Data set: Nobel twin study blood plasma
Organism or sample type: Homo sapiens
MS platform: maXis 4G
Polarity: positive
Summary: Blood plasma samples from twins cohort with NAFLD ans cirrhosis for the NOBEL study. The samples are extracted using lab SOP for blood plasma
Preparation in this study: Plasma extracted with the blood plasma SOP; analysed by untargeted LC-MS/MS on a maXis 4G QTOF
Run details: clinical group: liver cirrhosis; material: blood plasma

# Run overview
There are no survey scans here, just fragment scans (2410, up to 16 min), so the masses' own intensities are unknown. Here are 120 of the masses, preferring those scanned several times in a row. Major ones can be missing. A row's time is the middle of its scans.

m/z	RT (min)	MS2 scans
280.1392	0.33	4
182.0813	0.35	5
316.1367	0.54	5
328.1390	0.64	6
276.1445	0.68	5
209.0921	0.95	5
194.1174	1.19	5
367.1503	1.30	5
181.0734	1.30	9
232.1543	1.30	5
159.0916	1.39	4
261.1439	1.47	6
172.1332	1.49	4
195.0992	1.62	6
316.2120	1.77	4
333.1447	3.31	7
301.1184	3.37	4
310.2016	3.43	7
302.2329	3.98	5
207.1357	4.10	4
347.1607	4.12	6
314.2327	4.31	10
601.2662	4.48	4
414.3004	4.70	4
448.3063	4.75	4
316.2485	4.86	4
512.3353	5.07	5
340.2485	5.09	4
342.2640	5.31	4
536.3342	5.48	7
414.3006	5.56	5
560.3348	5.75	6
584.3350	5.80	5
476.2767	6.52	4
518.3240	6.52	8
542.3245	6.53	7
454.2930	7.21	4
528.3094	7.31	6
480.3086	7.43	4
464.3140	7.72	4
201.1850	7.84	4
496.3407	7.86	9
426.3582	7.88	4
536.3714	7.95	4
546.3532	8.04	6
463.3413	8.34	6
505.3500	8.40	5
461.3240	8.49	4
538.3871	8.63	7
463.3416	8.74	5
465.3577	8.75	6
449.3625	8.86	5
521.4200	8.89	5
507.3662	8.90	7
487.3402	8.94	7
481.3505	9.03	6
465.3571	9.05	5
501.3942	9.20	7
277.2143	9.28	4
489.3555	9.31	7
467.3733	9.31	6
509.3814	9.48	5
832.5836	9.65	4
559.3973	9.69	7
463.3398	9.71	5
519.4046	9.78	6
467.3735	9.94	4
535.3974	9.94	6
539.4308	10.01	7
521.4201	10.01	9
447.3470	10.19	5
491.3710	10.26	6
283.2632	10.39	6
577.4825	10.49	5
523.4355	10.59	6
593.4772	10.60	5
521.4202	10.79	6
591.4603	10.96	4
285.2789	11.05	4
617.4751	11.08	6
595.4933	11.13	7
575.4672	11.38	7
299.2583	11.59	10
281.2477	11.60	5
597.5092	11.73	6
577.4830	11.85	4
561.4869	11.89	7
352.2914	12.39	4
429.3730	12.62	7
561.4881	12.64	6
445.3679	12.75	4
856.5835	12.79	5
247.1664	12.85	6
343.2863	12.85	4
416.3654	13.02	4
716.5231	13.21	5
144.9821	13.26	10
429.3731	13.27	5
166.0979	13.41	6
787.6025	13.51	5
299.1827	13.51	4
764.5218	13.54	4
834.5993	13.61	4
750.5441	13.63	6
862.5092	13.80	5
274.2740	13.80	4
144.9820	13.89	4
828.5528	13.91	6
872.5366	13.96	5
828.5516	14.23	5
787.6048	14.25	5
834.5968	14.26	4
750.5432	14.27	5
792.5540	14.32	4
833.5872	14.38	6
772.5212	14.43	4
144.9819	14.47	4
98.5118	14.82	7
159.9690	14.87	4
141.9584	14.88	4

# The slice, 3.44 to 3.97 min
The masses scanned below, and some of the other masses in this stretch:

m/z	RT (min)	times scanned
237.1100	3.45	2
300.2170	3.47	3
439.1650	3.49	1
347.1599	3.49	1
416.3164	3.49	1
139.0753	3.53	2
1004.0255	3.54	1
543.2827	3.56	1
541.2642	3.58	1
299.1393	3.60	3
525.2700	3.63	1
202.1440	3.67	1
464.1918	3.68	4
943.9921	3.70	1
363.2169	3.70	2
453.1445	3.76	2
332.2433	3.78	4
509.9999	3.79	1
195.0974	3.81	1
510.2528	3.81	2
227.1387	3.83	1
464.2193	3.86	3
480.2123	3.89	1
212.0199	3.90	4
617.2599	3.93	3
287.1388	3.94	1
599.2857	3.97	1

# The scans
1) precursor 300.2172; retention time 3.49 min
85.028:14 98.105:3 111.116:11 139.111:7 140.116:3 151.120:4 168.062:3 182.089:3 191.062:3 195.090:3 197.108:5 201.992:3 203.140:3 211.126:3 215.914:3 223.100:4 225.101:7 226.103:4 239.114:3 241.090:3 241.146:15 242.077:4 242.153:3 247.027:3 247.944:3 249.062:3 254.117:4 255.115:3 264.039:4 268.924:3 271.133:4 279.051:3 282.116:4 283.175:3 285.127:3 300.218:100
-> Best ion formula, uncertain: C16H30NO4+.

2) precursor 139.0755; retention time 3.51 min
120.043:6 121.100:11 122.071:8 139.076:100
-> C8H11O2+; most likely C8H10O2 as [M+H]+. No structure assigned.

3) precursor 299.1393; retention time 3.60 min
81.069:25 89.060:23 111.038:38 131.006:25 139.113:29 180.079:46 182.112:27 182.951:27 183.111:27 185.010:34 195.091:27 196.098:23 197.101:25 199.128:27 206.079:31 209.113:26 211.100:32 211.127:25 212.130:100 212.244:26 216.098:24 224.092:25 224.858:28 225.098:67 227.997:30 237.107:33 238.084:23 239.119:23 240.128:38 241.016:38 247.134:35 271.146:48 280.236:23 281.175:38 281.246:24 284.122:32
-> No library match. Formula: undetermined. Fragments with one fitting formula: 89.060 C4H9O2+, 81.069 C6H9+.

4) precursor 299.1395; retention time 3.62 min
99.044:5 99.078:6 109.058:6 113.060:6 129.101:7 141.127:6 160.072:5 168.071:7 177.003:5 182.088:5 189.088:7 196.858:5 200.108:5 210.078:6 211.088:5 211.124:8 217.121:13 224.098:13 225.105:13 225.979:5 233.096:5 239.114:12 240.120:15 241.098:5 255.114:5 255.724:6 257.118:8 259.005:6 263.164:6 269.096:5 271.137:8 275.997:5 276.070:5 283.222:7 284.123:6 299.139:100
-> Best ion formula, uncertain: C17H19N2O3+. This scan alone may not settle the call.

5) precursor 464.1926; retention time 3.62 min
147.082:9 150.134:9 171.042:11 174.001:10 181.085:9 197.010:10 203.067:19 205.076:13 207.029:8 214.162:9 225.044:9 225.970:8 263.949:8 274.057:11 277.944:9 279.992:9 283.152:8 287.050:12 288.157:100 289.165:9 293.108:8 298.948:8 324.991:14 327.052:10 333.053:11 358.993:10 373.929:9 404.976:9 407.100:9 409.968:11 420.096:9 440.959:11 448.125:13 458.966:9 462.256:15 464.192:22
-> Best ion formula, uncertain: C23H30NO9+. This scan alone may not settle the call.

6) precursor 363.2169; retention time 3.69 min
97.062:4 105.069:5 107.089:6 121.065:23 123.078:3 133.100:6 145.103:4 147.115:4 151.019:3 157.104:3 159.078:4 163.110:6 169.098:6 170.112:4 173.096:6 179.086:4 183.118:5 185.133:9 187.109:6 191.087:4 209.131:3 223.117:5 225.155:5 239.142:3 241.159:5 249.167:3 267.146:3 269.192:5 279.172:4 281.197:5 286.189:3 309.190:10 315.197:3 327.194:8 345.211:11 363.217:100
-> Tentatively Hydrocortisone, CC12CCC(=O)C=C1CCC1C2C(O)CC2(C)C1CCC2(O)C(=O)CO or a related isomer (C21H30O5, [M+H]+).

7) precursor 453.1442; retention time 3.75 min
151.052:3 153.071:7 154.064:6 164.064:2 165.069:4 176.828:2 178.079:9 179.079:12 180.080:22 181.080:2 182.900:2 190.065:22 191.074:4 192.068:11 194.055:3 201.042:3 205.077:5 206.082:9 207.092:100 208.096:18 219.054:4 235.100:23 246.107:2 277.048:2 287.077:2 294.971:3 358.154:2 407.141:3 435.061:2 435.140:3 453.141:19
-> C22H22ClN6O3+; most likely C22H21ClN6O3 as [M+H]+. No structure assigned.
Annotated peaks: 154.064 C5H13ClNO2+; 179.079 C7H9N5O+•; 180.080 C13H10N+; 190.065 C14H8N+; 192.068 C13H8N2+•; 205.077 C14H9N2+; 207.092 C14H11N2+; 235.100 C13H16ClN2+; 453.141 C22H22ClN6O3+ precursor
Possible structures for C22H21ClN6O3 [M+H]+ (probability): CC(O)CCc1nc(Cl)c(C(=O)O)n1Cc1ccc(-c2ccccc2-c2nn[nH]n2)cc1 (in silico), p=0.09; CCCC(O)c1nc(Cl)c(C(=O)O)n1Cc1ccc(-c2ccccc2-c2nn[nH]n2)cc1 (in silico), p=0.03; something else, p=0.88

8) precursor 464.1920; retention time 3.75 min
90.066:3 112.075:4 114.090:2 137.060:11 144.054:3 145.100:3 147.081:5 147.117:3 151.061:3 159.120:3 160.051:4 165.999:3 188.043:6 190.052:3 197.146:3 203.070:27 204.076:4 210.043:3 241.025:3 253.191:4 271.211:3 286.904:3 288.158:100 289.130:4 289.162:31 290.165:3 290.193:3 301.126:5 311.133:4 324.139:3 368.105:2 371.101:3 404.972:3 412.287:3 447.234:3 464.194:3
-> Best ion formula, uncertain: C23H30NO9+. This scan alone may not settle the call.
Annotated peaks: 137.060 C8H9O2+; 203.070 C12H11O3+; 288.158 C17H22NO3+ (loss of C6H8O6); 311.133 C12H23O9+ (loss of C11H7N); 464.194 C23H30NO9+ precursor

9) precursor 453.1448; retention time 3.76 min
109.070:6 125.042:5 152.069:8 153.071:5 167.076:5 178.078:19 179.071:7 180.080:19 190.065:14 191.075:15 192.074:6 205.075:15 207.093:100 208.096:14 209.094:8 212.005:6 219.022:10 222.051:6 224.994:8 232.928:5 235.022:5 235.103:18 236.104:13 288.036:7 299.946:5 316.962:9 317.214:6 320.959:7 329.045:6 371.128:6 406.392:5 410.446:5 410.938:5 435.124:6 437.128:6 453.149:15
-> C22H22ClN6O3+; most likely C22H21ClN6O3 as [M+H]+. No structure assigned. This scan alone may not settle the call.
Annotated peaks: 178.078 C14H10+•; 179.071 C10H11O3+; 180.080 C13H10N+; 190.065 C14H8N+; 205.075 C14H9N2+; 207.093 C13H16Cl+

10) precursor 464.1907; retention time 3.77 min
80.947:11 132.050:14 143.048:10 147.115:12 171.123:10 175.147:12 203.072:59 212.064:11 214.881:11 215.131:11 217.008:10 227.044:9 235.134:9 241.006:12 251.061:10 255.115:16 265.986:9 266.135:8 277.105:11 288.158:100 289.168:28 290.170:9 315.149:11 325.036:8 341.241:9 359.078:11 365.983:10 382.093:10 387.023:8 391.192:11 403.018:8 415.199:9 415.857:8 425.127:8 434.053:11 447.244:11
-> Best ion formula, uncertain: C23H30NO9+. This scan alone may not settle the call.

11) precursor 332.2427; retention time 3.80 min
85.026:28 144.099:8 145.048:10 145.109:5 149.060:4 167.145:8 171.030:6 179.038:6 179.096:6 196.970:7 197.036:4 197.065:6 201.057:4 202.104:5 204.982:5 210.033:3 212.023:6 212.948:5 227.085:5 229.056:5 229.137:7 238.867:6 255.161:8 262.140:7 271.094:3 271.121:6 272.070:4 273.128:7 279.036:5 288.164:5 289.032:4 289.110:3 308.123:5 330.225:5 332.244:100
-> Best ion formula, uncertain: C17H34NO5+. This scan alone may not settle the call.

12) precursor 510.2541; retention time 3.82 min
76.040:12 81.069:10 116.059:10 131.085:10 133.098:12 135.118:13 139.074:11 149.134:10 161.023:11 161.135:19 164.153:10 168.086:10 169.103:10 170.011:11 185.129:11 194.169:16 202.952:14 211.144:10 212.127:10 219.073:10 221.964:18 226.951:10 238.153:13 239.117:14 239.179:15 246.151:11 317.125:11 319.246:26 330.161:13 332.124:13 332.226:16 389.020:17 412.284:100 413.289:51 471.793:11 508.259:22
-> Best ion formula, uncertain: C26H40NO7S+. This scan alone may not settle the call.
Annotated peaks: 76.040 C2H6NO2+; 131.085 C10H11+; 135.118 C10H15+; 139.074 C8H11O2+; 161.023 C9H5O3+; 161.135 C9H21S+; 168.086 C5H14NO5+; 170.011 C3H8NO5S+; 212.127 C11H18NO3+; 239.179 C18H23+; 317.125 C17H19NO5+•; 319.246 C21H35S+ (loss of C5H5NO7); 330.161 C23H22O2+•; 332.124 C18H20O6+•; 332.226 C17H34NO3S+ (loss of C9H6O4); 412.284 C26H38NO3+ (loss of H2O4S)

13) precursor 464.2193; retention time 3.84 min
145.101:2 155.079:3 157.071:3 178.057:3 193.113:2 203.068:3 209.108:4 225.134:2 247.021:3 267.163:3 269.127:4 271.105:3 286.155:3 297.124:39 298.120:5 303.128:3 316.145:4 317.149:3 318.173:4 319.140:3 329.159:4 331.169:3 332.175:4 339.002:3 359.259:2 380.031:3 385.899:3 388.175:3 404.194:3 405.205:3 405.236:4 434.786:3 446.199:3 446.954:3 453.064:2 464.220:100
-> Best ion formula, uncertain: C26H30N3O5+. This scan alone may not settle the call.
Annotated peaks: 145.101 C11H13+; 209.108 C14H13N2+; 269.127 C16H17N2O2+ (loss of C10H13NO3); 286.155 C16H20N3O2+ (loss of C10H10O3); 297.124 C17H17N2O3+ (loss of C9H13NO2); 298.120 C18H18O4+•; 316.145 C20H18N3O+ (loss of C6H12O4); 317.149 C17H21N2O4+ (loss of C9H9NO); 331.169 C23H23O2+ (loss of C3H7N3O3); 332.175 C21H22N3O+ (loss of C5H8O4); 464.220 C26H30N3O5+ precursor

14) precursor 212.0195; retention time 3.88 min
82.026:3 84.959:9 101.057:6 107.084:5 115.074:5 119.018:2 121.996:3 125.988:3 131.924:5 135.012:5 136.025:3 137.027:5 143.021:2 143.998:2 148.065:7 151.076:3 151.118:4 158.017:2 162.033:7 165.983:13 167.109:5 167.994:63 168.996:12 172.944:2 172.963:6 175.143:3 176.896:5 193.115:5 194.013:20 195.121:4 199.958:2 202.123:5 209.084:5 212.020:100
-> Composition C9H10NOS2+; not identified further. This scan alone may not settle the call.

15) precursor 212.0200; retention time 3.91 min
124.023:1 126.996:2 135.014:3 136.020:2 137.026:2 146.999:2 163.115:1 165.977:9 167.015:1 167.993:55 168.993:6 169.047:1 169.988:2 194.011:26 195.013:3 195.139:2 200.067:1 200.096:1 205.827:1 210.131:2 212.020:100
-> Tentatively 2-(1,3-benzothiazol-2-ylsulfanyl)ethanol, OCCSc1nc2ccccc2s1 (C9H9NOS2, [M+H]+). This scan alone may not settle the call.
Annotated peaks: 165.977 C7H4NS2+ (loss of C2H6O); 167.993 C7H6NS2+ (loss of C2H4O); 212.020 C9H10NOS2+ precursor
Possible structures for C9H9NOS2 [M+H]+ (probability): 2-(1,3-benzothiazol-2-ylsulfanyl)ethanol, OCCSc1nc2ccccc2s1, p=0.56; something else, p=0.44

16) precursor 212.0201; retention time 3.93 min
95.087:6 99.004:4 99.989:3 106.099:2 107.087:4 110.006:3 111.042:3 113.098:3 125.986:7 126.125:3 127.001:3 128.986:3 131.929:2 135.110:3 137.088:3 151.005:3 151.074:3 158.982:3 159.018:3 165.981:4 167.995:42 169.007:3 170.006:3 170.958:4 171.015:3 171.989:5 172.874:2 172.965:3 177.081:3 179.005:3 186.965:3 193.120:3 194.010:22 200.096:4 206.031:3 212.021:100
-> Composition C9H10NOS2+; not identified further. This scan alone may not settle the call.

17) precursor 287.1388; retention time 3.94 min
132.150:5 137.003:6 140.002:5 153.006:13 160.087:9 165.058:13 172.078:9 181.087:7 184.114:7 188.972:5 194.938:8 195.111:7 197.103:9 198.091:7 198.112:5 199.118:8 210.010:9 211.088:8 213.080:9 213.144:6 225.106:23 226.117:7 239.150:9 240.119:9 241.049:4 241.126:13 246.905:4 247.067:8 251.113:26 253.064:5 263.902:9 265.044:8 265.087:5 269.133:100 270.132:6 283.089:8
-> Best ion formula, uncertain: C16H19N2O3+. Some main peaks are unassigned, so the spectrum may be mixed.

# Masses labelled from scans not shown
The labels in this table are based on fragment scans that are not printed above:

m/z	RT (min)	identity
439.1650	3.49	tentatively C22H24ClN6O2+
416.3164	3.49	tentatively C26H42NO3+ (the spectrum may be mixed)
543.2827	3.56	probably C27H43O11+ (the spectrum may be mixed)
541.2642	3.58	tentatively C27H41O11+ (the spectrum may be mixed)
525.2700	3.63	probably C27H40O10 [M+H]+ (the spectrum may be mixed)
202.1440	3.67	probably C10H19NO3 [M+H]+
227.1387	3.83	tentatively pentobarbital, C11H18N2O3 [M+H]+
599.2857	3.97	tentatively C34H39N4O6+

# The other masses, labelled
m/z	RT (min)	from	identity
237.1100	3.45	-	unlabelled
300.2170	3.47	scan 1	tentatively C16H30NO4+
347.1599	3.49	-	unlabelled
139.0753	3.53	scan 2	probably C8H10O2 [M+H]+
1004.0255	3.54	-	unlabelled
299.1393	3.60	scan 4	tentatively C17H19N2O3+
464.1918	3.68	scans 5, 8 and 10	tentatively C23H30NO9+
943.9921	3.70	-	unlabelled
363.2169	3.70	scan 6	tentatively Hydrocortisone or an isomer, C21H30O5 [M+H]+
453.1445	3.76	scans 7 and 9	probably C22H21ClN6O3 [M+H]+
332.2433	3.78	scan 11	tentatively C17H34NO5+
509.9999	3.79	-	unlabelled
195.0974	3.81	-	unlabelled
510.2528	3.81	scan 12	tentatively C26H40NO7S+
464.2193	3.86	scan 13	tentatively C26H30N3O5+
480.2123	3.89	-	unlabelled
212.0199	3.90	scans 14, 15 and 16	tentatively 2-(1,3-benzothiazol-2-ylsulfanyl)ethanol, C9H9NOS2 [M+H]+, usually a lab contaminant
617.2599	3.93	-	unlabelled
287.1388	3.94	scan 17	tentatively C16H19N2O3+ (the spectrum may be mixed)